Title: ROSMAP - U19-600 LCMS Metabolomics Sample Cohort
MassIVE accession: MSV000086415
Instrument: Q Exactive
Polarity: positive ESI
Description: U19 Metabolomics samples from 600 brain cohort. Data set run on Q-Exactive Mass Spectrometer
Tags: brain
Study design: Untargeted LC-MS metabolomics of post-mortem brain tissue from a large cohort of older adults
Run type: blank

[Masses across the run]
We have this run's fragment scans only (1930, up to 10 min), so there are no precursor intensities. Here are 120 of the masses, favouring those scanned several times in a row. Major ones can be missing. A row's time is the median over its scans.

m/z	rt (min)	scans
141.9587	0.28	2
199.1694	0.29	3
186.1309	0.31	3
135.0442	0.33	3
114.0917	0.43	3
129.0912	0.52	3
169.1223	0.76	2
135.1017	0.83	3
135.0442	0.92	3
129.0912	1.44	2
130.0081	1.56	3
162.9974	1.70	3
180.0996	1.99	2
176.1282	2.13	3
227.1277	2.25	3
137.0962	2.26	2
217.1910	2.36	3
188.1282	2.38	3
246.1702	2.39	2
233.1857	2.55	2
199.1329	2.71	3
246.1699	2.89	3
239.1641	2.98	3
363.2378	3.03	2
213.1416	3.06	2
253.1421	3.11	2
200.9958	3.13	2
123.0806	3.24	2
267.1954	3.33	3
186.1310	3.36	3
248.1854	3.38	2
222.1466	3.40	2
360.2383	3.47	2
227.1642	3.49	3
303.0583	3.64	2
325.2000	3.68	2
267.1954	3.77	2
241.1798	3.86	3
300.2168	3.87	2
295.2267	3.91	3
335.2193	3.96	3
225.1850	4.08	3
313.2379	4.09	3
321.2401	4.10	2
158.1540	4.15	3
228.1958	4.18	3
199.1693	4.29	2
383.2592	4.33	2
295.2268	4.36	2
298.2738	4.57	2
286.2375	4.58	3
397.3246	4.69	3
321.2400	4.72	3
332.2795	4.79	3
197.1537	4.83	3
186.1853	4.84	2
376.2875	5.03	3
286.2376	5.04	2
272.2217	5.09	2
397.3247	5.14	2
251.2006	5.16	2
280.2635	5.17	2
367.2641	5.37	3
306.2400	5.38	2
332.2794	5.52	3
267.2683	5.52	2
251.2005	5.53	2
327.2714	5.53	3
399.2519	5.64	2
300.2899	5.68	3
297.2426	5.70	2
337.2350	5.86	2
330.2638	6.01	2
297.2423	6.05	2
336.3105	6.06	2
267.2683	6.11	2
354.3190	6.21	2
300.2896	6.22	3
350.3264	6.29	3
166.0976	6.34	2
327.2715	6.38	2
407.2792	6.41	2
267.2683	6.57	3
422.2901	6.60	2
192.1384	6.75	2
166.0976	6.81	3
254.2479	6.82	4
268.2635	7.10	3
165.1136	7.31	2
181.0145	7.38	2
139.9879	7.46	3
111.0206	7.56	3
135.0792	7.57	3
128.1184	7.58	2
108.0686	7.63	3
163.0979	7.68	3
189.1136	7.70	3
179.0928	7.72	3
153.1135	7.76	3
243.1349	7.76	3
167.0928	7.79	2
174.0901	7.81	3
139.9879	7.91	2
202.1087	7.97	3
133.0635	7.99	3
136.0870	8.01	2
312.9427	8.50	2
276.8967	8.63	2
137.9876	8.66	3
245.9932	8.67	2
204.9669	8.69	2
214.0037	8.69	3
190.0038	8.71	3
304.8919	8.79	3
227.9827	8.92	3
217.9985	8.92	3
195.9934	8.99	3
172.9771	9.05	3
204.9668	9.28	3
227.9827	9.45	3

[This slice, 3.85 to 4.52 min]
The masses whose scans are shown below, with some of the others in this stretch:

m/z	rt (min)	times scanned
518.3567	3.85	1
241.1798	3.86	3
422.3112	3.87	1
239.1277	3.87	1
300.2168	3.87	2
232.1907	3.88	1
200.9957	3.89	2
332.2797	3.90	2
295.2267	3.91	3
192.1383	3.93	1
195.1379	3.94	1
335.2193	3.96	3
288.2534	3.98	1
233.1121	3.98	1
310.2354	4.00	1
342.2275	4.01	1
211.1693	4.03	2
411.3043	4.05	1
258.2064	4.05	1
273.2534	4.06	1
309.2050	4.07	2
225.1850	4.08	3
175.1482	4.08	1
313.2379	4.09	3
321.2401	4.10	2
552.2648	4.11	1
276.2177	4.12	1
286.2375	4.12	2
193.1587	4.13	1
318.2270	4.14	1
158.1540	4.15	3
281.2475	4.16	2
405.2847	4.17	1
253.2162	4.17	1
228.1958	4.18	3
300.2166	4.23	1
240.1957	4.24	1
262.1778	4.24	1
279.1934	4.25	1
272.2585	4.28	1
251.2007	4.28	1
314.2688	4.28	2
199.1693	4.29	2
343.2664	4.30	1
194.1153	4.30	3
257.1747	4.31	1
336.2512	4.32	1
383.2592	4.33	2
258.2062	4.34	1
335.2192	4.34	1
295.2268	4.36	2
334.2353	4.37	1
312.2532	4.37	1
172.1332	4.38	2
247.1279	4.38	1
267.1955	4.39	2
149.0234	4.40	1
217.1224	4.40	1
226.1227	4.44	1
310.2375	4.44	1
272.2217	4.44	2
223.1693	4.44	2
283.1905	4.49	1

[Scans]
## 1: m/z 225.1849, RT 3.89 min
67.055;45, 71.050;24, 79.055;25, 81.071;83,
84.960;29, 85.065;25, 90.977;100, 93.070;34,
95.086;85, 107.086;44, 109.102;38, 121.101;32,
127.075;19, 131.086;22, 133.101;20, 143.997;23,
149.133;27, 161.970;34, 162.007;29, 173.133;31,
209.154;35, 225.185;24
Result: Ion formula C14H25O2+; adduct and structure open. Estimated probability 1.00.
Peaks: 67.055 C5H7+ | 71.050 C4H7O+ | 79.055 C6H7+ | 81.071 C6H9+ | 85.065 C5H9O+ | 93.070 C7H9+ | 95.086 C7H11+ | 107.086 C8H11+ | 109.102 C8H13+ | 121.101 C9H13+ | 127.075 C7H11O2+ (C7H14 lost) | 149.133 C11H17+ (C3H8O2 lost) | 173.133 C13H17+ | 209.154 C13H21O2+ (CH4 lost) | 225.185 C14H25O2+ (precursor)

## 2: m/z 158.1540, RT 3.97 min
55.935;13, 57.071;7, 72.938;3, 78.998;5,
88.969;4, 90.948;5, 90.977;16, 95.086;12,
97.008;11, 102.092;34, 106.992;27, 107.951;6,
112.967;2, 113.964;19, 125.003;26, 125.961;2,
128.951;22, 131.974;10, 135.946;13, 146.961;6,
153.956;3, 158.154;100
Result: Ion formula C9H20NO+; adduct and structure open. Some main peaks are unassigned, so the spectrum may be mixed.

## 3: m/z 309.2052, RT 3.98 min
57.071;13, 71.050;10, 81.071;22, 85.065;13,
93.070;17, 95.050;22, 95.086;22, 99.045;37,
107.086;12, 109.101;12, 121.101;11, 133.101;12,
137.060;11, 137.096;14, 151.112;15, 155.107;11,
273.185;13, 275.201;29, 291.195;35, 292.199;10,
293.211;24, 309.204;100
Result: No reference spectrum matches. No confident formula. Neutral losses: H2O to 291.195, 2 H2O to 273.185. By mass alone: 155.107 C9H15O2+, 151.112 C10H15O+, 137.096 C9H13O+, 121.101 C9H13+, 109.101 C8H13+, 107.086 C8H11+, 99.045 C5H7O2+, 95.086 C7H11+, 95.050 C6H7O+, 93.070 C7H9+, 85.065 C5H9O+, 81.071 C6H9+, 71.050 C4H7O+.

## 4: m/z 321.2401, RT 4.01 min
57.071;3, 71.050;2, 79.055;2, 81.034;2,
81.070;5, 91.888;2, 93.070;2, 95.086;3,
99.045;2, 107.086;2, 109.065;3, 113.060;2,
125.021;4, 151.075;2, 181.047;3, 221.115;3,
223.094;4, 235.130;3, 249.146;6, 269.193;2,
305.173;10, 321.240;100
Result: Tentative composition C18H34NaO3+. This spectrum alone may not be enough to confirm it. Estimated probability 0.72.
Peaks: 57.071 C4H9+ | 71.050 C4H7O+ | 79.055 C6H7+ | 81.034 C5H5O+ | 81.070 C6H9+ | 93.070 C7H9+ | 95.086 C7H11+ | 99.045 C5H7O2+ | 107.086 C8H11+ | 109.065 C7H9O+ | 113.060 C6H9O2+ | 125.021 C4H6NaO3+ | 221.115 C11H18NaO3+ | 235.130 C12H20NaO3+ (C6H14 lost) | 249.146 C13H22NaO3+ (C5H12 lost) | 321.240 C18H34NaO3+ (precursor)

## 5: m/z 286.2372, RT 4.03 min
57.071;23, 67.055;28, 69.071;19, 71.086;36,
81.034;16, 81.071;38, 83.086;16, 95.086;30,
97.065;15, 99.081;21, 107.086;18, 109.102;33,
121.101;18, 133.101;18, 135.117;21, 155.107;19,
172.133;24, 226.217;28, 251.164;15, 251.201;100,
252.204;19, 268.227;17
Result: Ion formula C16H32NO3+; adduct and structure open. Estimated probability 0.99.
Peaks: 57.071 C4H9+ | 67.055 C5H7+ | 69.071 C5H9+ | 71.086 C5H11+ | 81.034 C5H5O+ | 81.071 C6H9+ | 83.086 C6H11+ | 95.086 C7H11+ | 97.065 C6H9O+ | 99.081 C6H11O+ | 107.086 C8H11+ | 109.102 C8H13+ | 121.101 C9H13+ | 133.101 C10H13+ | 135.117 C10H15+ | 155.107 C9H15O2+ | 172.133 C9H18NO2+ | 226.217 C14H28NO+ (C2H4O2 lost) | 251.201 C16H27O2+ (H2O + NH3 lost) | 268.227 C16H30NO2+ (H2O lost)

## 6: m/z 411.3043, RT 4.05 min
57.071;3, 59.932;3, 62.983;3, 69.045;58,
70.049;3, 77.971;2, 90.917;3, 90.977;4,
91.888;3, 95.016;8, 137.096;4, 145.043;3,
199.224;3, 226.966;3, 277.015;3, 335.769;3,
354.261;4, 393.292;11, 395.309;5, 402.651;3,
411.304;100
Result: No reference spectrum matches. Tentative formulas, best first: C23H43N2O2S+, score 0.16. By mass alone: 137.096 C9H13O+, 69.045 C3H5N2+.

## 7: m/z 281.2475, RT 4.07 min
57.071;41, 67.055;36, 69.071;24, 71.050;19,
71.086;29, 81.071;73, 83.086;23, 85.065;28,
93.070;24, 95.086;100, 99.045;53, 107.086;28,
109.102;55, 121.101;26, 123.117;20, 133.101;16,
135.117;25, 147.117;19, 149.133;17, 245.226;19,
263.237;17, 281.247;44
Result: Ion formula C18H33O2+; adduct and structure open. Estimated probability 1.00.
Peaks: 57.071 C4H9+ | 67.055 C5H7+ | 69.071 C5H9+ | 71.050 C4H7O+ | 71.086 C5H11+ | 81.071 C6H9+ | 83.086 C6H11+ | 85.065 C5H9O+ | 93.070 C7H9+ | 95.086 C7H11+ | 99.045 C5H7O2+ | 107.086 C8H11+ | 109.102 C8H13+ | 121.101 C9H13+ | 123.117 C9H15+ | 133.101 C10H13+ | 135.117 C10H15+ | 147.117 C11H15+ | 149.133 C11H17+ | 245.226 C18H29+ (2 H2O lost) | 263.237 C18H31O+ (H2O lost) | 281.247 C18H33O2+ (precursor)

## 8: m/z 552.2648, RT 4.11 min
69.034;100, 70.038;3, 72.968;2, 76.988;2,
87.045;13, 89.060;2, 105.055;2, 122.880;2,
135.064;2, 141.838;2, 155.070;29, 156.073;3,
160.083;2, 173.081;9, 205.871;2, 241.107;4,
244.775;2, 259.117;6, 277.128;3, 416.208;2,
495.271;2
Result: [M+NH4]+ of C24H38O13, probably CC(O)CC(=O)OC(C)CC(=O)OC(C)CC(=O)OC(C)CC(=O)OC(C)CC(=O)OC(C)CC(=O)O. Estimated probability 0.78.
Peaks: 69.034 C4H5O+ | 87.045 C4H7O2+ | 155.070 C8H11O3+ | 173.081 C8H13O4+
Structure candidates for C24H38O13 [M+NH4]+, most likely first: CC(O)CC(=O)OC(C)CC(=O)OC(C)CC(=O)OC(C)CC(=O)OC(C)CC(=O)OC(C)CC(=O)O: 0.78 | something else: 0.22

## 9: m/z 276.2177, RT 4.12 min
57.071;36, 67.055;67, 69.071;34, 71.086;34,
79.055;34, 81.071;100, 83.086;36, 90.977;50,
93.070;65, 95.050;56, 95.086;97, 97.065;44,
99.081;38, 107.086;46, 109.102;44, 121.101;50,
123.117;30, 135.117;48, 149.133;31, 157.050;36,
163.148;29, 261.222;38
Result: C14H30NO4+; most likely C14H26O4 as [M+NH4]+. No structure assigned. Estimated probability 0.80.
Peaks: 57.071 C4H9+ | 67.055 C5H7+ | 69.071 C5H9+ | 71.086 C5H11+ | 79.055 C6H7+ | 81.071 C6H9+ | 83.086 C6H11+ | 93.070 C7H9+ | 95.050 C6H7O+ | 95.086 C7H11+ | 97.065 C6H9O+ | 99.081 C6H11O+ | 107.086 C8H11+ | 109.102 C8H13+ | 121.101 C9H13+ | 123.117 C9H15+ | 135.117 C10H15+ | 149.133 C11H17+ | 163.148 C12H19+

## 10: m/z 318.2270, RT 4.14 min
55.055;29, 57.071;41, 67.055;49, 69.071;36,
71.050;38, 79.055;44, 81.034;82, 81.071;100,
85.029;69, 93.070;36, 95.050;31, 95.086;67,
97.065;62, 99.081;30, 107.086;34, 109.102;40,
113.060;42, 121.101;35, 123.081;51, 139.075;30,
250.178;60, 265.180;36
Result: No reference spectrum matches. Tentative formulas, best first: C16H32NO5+, score 0.41. By mass alone: 121.101 C9H13+, 113.060 C6H9O2+, 109.102 C8H13+, 107.086 C8H11+, 99.081 C6H11O+, 97.065 C6H9O+, 95.086 C7H11+, 95.050 C6H7O+, 93.070 C7H9+, 85.029 C4H5O2+, 81.071 C6H9+, 81.034 C5H5O+, 79.055 C6H7+, 71.050 C4H7O+, 69.071 C5H9+.

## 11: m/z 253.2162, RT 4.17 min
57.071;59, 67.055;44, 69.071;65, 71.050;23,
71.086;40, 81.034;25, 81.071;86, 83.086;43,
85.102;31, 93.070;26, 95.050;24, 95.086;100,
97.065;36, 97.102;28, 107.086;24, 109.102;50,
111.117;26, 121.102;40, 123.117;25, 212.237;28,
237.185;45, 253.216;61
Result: Ion formula C16H29O2+; adduct and structure open. Estimated probability 1.00.
Peaks: 57.071 C4H9+ | 67.055 C5H7+ | 69.071 C5H9+ | 71.050 C4H7O+ | 71.086 C5H11+ | 81.034 C5H5O+ | 81.071 C6H9+ | 83.086 C6H11+ | 85.102 C6H13+ | 93.070 C7H9+ | 95.050 C6H7O+ | 95.086 C7H11+ | 97.065 C6H9O+ | 97.102 C7H13+ | 107.086 C8H11+ | 109.102 C8H13+ | 111.117 C8H15+ | 121.102 C9H13+ | 123.117 C9H15+ | 237.185 C15H25O2+ (CH4 lost) | 253.216 C16H29O2+ (precursor)

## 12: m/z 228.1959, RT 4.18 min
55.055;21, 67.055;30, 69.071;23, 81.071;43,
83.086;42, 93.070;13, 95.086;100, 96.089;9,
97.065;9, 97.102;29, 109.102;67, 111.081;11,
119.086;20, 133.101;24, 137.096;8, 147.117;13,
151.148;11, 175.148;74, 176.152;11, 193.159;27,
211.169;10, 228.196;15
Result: Ion formula C13H26NO2+; adduct and structure open. Estimated probability 1.00.
Peaks: 55.055 C4H7+ | 67.055 C5H7+ | 69.071 C5H9+ | 81.071 C6H9+ | 83.086 C6H11+ | 93.070 C7H9+ | 95.086 C7H11+ | 97.065 C6H9O+ | 97.102 C7H13+ | 109.102 C8H13+ | 111.081 C7H11O+ | 119.086 C9H11+ | 133.101 C10H13+ | 147.117 C11H15+ | 151.148 C11H19+ (C2H7NO2 lost) | 175.148 C13H19+ (2 H2O + NH3 lost) | 193.159 C13H21O+ (H2O + NH3 lost) | 211.169 C13H23O2+ (NH3 lost) | 228.196 C13H26NO2+ (precursor)

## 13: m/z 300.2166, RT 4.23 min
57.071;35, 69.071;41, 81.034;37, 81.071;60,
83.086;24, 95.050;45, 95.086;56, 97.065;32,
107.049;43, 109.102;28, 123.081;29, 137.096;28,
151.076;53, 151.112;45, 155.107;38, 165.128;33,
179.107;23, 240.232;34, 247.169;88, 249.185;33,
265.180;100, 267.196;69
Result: Ion formula C16H30NO4+; adduct and structure open. Estimated probability 0.97.
Peaks: 57.071 C4H9+ | 69.071 C5H9+ | 81.034 C5H5O+ | 81.071 C6H9+ | 83.086 C6H11+ | 95.050 C6H7O+ | 95.086 C7H11+ | 97.065 C6H9O+ | 107.049 C7H7O+ | 109.102 C8H13+ | 123.081 C8H11O+ | 137.096 C9H13O+ | 151.076 C9H11O2+ | 151.112 C10H15O+ | 155.107 C9H15O2+ | 165.128 C11H17O+ | 247.169 C16H23O2+ (2 H2O + NH3 lost) | 265.180 C16H25O3+ (H2O + NH3 lost)

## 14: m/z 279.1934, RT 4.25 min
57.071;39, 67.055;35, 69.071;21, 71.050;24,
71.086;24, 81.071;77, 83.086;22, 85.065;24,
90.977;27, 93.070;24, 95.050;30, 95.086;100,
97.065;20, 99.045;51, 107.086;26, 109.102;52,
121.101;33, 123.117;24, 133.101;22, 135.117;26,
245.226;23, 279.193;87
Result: Tentative composition C15H28NaO3+. Estimated probability 0.55.
Peaks: 57.071 C4H9+ | 67.055 C5H7+ | 69.071 C5H9+ | 71.050 C4H7O+ | 71.086 C5H11+ | 81.071 C6H9+ | 83.086 C6H11+ | 85.065 C5H9O+ | 93.070 C7H9+ | 95.050 C6H7O+ | 95.086 C7H11+ | 97.065 C6H9O+ | 99.045 C5H7O2+ | 107.086 C8H11+ | 109.102 C8H13+ | 121.101 C9H13+ | 123.117 C9H15+ | 133.101 C10H13+ | 135.117 C10H15+ | 279.193 C15H28NaO3+ (precursor)

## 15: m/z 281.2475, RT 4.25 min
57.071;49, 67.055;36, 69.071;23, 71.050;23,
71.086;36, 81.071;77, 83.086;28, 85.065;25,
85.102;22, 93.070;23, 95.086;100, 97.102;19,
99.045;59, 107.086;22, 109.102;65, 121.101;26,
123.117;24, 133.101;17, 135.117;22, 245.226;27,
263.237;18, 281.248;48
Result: Ion formula C18H33O2+; adduct and structure open. Estimated probability 1.00.
Peaks: 57.071 C4H9+ | 67.055 C5H7+ | 69.071 C5H9+ | 71.050 C4H7O+ | 71.086 C5H11+ | 81.071 C6H9+ | 83.086 C6H11+ | 85.065 C5H9O+ | 85.102 C6H13+ | 93.070 C7H9+ | 95.086 C7H11+ | 97.102 C7H13+ | 99.045 C5H7O2+ | 107.086 C8H11+ | 109.102 C8H13+ | 121.101 C9H13+ | 123.117 C9H15+ | 133.101 C10H13+ | 135.117 C10H15+ | 245.226 C18H29+ (2 H2O lost) | 281.248 C18H33O2+ (precursor)

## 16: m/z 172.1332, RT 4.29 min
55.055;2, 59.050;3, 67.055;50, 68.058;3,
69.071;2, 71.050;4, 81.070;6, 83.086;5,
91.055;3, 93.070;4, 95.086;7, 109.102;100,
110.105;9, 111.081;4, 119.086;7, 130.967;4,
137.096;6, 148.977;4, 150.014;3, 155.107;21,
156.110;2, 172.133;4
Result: C9H18NO2+; most likely C9H14O2 as [M+NH4]+. No structure assigned. Estimated probability 0.95.
Peaks: 67.055 C5H7+ | 71.050 C4H7O+ | 81.070 C6H9+ (C3H9NO2 lost) | 83.086 C6H11+ (C3H7NO2 lost) | 95.086 C7H11+ (C2H7NO2 lost) | 109.102 C8H13+ (CH5NO2 lost) | 119.086 C9H11+ (2 H2O + NH3 lost) | 137.096 C9H13O+ (H2O + NH3 lost) | 155.107 C9H15O2+ (NH3 lost) | 172.133 C9H18NO2+ (precursor)

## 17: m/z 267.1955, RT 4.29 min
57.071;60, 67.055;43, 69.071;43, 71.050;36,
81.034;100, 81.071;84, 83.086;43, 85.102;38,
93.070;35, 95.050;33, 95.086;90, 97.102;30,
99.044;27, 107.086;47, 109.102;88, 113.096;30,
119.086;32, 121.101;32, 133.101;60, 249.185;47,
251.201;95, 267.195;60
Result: Ion formula C16H27O3+; adduct and structure open. Estimated probability 0.98.
Peaks: 57.071 C4H9+ | 67.055 C5H7+ | 69.071 C5H9+ | 71.050 C4H7O+ | 81.034 C5H5O+ | 81.071 C6H9+ | 83.086 C6H11+ | 85.102 C6H13+ | 93.070 C7H9+ | 95.050 C6H7O+ | 95.086 C7H11+ | 97.102 C7H13+ | 99.044 C5H7O2+ | 107.086 C8H11+ | 109.102 C8H13+ | 113.096 C7H13O+ | 119.086 C9H11+ | 121.101 C9H13+ | 133.101 C10H13+ | 249.185 C16H25O2+ (H2O lost) | 267.195 C16H27O3+ (precursor)

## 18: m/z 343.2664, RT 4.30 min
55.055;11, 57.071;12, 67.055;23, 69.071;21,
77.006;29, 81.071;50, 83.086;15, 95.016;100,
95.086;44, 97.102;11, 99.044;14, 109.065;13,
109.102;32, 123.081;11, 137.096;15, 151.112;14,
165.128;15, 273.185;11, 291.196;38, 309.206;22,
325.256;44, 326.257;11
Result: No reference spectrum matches. No confident formula. Neutral losses: H2O to 325.256. By mass alone: 137.096 C9H13O+, 123.081 C8H11O+, 109.102 C8H13+, 109.065 C7H9O+, 99.044 C5H7O2+, 97.102 C7H13+, 95.086 C7H11+, 83.086 C6H11+, 81.071 C6H9+.

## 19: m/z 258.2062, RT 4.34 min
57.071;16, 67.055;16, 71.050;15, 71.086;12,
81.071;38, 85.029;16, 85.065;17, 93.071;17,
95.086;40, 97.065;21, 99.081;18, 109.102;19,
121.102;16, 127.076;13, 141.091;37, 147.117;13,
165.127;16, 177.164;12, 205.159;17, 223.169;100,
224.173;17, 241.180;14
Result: Ion formula C14H28NO3+; adduct and structure open. Estimated probability 1.00.
Peaks: 57.071 C4H9+ | 67.055 C5H7+ | 71.050 C4H7O+ | 71.086 C5H11+ | 81.071 C6H9+ | 85.029 C4H5O2+ | 85.065 C5H9O+ | 93.071 C7H9+ | 95.086 C7H11+ | 97.065 C6H9O+ | 99.081 C6H11O+ | 109.102 C8H13+ | 121.102 C9H13+ | 127.076 C7H11O2+ | 141.091 C8H13O2+ | 147.117 C11H15+ | 165.127 C11H17O+ | 177.164 C13H21+ | 205.159 C14H21O+ (2 H2O + NH3 lost) | 223.169 C14H23O2+ (H2O + NH3 lost)

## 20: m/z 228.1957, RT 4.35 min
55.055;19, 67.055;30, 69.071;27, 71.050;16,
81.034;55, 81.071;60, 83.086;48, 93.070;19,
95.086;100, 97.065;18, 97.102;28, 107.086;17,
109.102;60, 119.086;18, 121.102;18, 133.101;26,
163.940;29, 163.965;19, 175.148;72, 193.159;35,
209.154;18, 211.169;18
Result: Ion formula C13H26NO2+; adduct and structure open. Estimated probability 1.00.
Peaks: 55.055 C4H7+ | 67.055 C5H7+ | 69.071 C5H9+ | 71.050 C4H7O+ | 81.034 C5H5O+ | 81.071 C6H9+ | 83.086 C6H11+ | 93.070 C7H9+ | 95.086 C7H11+ | 97.065 C6H9O+ | 97.102 C7H13+ | 107.086 C8H11+ | 109.102 C8H13+ | 119.086 C9H11+ | 121.102 C9H13+ | 133.101 C10H13+ | 175.148 C13H19+ (2 H2O + NH3 lost) | 193.159 C13H21O+ (H2O + NH3 lost) | 211.169 C13H23O2+ (NH3 lost)

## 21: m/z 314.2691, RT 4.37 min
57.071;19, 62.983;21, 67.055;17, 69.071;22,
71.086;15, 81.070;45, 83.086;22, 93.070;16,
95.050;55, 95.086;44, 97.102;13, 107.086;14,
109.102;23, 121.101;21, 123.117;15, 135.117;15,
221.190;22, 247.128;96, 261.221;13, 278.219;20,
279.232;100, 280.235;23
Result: C18H36NO3+; most likely C18H32O3 as [M+NH4]+. No structure assigned. Estimated probability 0.94.
Peaks: 57.071 C4H9+ | 67.055 C5H7+ | 69.071 C5H9+ | 71.086 C5H11+ | 81.070 C6H9+ | 83.086 C6H11+ | 93.070 C7H9+ | 95.050 C6H7O+ | 95.086 C7H11+ | 97.102 C7H13+ | 107.086 C8H11+ | 109.102 C8H13+ | 121.101 C9H13+ | 123.117 C9H15+ | 135.117 C10H15+ | 221.190 C15H25O+ | 279.232 C18H31O2+ (H2O + NH3 lost)

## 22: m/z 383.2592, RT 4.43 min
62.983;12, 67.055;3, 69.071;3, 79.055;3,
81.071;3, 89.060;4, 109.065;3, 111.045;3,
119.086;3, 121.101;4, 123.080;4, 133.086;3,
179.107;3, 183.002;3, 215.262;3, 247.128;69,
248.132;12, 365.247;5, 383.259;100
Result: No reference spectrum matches. No confident formula. By mass alone: 121.101 C9H13+, 89.060 C4H9O2+.

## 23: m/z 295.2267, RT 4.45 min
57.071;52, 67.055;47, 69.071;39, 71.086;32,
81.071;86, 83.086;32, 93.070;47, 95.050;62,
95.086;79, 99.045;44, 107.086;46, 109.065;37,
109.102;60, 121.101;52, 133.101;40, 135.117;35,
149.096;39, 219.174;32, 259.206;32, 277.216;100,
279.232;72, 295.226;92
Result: Ion formula C18H31O3+; adduct and structure open. Estimated probability 1.00.
Peaks: 57.071 C4H9+ | 67.055 C5H7+ | 69.071 C5H9+ | 71.086 C5H11+ | 81.071 C6H9+ | 83.086 C6H11+ | 93.070 C7H9+ | 95.050 C6H7O+ | 95.086 C7H11+ | 99.045 C5H7O2+ | 107.086 C8H11+ | 109.065 C7H9O+ | 109.102 C8H13+ | 121.101 C9H13+ | 133.101 C10H13+ | 135.117 C10H15+ | 149.096 C10H13O+ | 219.174 C15H23O+ (C3H8O2 lost) | 259.206 C18H27O+ (2 H2O lost) | 277.216 C18H29O2+ (H2O lost) | 295.226 C18H31O3+ (precursor)

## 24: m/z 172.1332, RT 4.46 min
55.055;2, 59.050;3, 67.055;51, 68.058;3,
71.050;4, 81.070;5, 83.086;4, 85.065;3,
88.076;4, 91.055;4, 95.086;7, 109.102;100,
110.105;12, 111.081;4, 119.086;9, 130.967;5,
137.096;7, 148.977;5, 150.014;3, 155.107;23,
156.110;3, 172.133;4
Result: C9H18NO2+; most likely C9H14O2 as [M+NH4]+. No structure assigned. Estimated probability 0.95.
Peaks: 67.055 C5H7+ | 81.070 C6H9+ (C3H9NO2 lost) | 83.086 C6H11+ (C3H7NO2 lost) | 95.086 C7H11+ (C2H7NO2 lost) | 109.102 C8H13+ (CH5NO2 lost) | 119.086 C9H11+ (2 H2O + NH3 lost) | 137.096 C9H13O+ (H2O + NH3 lost) | 155.107 C9H15O2+ (NH3 lost) | 172.133 C9H18NO2+ (precursor)

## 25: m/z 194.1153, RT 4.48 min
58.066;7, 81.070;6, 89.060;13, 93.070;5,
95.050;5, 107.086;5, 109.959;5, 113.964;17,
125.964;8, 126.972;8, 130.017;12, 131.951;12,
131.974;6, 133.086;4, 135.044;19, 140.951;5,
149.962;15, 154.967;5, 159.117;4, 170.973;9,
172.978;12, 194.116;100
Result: Reads as inorganic or metal-containing ion. This scan alone may not settle the call. Estimated probability 0.78.

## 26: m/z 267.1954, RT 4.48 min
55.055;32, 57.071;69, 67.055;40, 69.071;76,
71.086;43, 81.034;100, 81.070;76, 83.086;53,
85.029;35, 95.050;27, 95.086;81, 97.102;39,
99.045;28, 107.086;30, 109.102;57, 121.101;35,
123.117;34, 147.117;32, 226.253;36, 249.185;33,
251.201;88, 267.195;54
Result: Ion formula C16H27O3+; adduct and structure open. Estimated probability 0.98.
Peaks: 55.055 C4H7+ | 57.071 C4H9+ | 67.055 C5H7+ | 69.071 C5H9+ | 71.086 C5H11+ | 81.034 C5H5O+ | 81.070 C6H9+ | 83.086 C6H11+ | 85.029 C4H5O2+ | 95.050 C6H7O+ | 95.086 C7H11+ | 97.102 C7H13+ | 99.045 C5H7O2+ | 107.086 C8H11+ | 109.102 C8H13+ | 121.101 C9H13+ | 123.117 C9H15+ | 147.117 C11H15+ | 249.185 C16H25O2+ (H2O lost) | 267.195 C16H27O3+ (precursor)

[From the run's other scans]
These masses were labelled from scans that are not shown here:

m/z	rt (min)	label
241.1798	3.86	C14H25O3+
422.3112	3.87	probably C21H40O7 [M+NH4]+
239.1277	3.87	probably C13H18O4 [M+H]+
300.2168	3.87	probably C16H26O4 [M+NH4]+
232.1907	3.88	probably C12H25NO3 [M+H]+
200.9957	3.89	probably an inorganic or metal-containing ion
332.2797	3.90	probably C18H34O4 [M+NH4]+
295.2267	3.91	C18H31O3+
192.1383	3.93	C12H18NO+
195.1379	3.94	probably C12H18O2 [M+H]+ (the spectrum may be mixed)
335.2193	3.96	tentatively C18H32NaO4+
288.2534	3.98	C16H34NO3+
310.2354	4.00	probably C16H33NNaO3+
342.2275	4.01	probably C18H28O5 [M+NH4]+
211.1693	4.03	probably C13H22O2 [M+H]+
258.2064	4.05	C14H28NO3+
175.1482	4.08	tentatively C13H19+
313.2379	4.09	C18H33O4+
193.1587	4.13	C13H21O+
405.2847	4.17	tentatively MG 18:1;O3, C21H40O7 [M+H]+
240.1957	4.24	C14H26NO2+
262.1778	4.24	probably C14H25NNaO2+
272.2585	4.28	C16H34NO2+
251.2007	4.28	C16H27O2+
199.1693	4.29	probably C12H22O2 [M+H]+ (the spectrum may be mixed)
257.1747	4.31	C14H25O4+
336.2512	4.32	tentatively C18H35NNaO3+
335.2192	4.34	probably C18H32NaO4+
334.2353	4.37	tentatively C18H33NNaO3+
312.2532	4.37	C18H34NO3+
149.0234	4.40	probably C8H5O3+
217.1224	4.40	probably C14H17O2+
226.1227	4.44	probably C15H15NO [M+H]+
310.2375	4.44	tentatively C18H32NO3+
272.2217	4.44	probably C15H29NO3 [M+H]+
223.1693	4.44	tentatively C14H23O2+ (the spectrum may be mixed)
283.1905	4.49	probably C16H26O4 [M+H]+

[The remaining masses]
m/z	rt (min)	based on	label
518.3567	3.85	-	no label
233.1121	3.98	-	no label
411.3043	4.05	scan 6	no label
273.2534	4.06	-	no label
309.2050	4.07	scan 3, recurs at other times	no label (perhaps background, or a peak's tail)
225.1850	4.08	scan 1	C14H25O2+
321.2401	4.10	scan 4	tentatively C18H34NaO3+
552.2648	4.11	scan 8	likely CC(O)CC(=O)OC(C)CC(=O)OC(C)CC(=O)OC(C)CC(=O)OC(C)CC(=O)OC(C)CC(=O)O, C24H38O13 [M+NH4]+, usually a lab contaminant
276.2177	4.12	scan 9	probably C14H26O4 [M+NH4]+
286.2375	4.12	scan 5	C16H32NO3+
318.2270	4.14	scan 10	no label
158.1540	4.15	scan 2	probably C9H20NO+ (the spectrum may be mixed)
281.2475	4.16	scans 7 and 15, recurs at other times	C18H33O2+ (perhaps background, or a peak's tail)
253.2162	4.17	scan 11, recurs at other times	C16H29O2+ (perhaps background, or a peak's tail)
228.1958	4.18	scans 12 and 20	C13H26NO2+
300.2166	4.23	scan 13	C16H30NO4+
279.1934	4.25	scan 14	tentatively C15H28NaO3+
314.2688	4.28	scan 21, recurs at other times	probably C18H32O3 [M+NH4]+ (perhaps background, or a peak's tail)
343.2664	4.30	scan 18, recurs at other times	no label (perhaps background, or a peak's tail)
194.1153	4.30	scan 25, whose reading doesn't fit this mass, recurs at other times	no label (perhaps background, or a peak's tail)
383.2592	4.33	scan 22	no label
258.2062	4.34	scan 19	C14H28NO3+
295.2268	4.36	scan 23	C18H31O3+
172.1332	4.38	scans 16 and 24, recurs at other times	probably C9H14O2 [M+NH4]+ (perhaps background, or a peak's tail)
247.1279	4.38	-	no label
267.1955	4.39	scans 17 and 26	C16H27O3+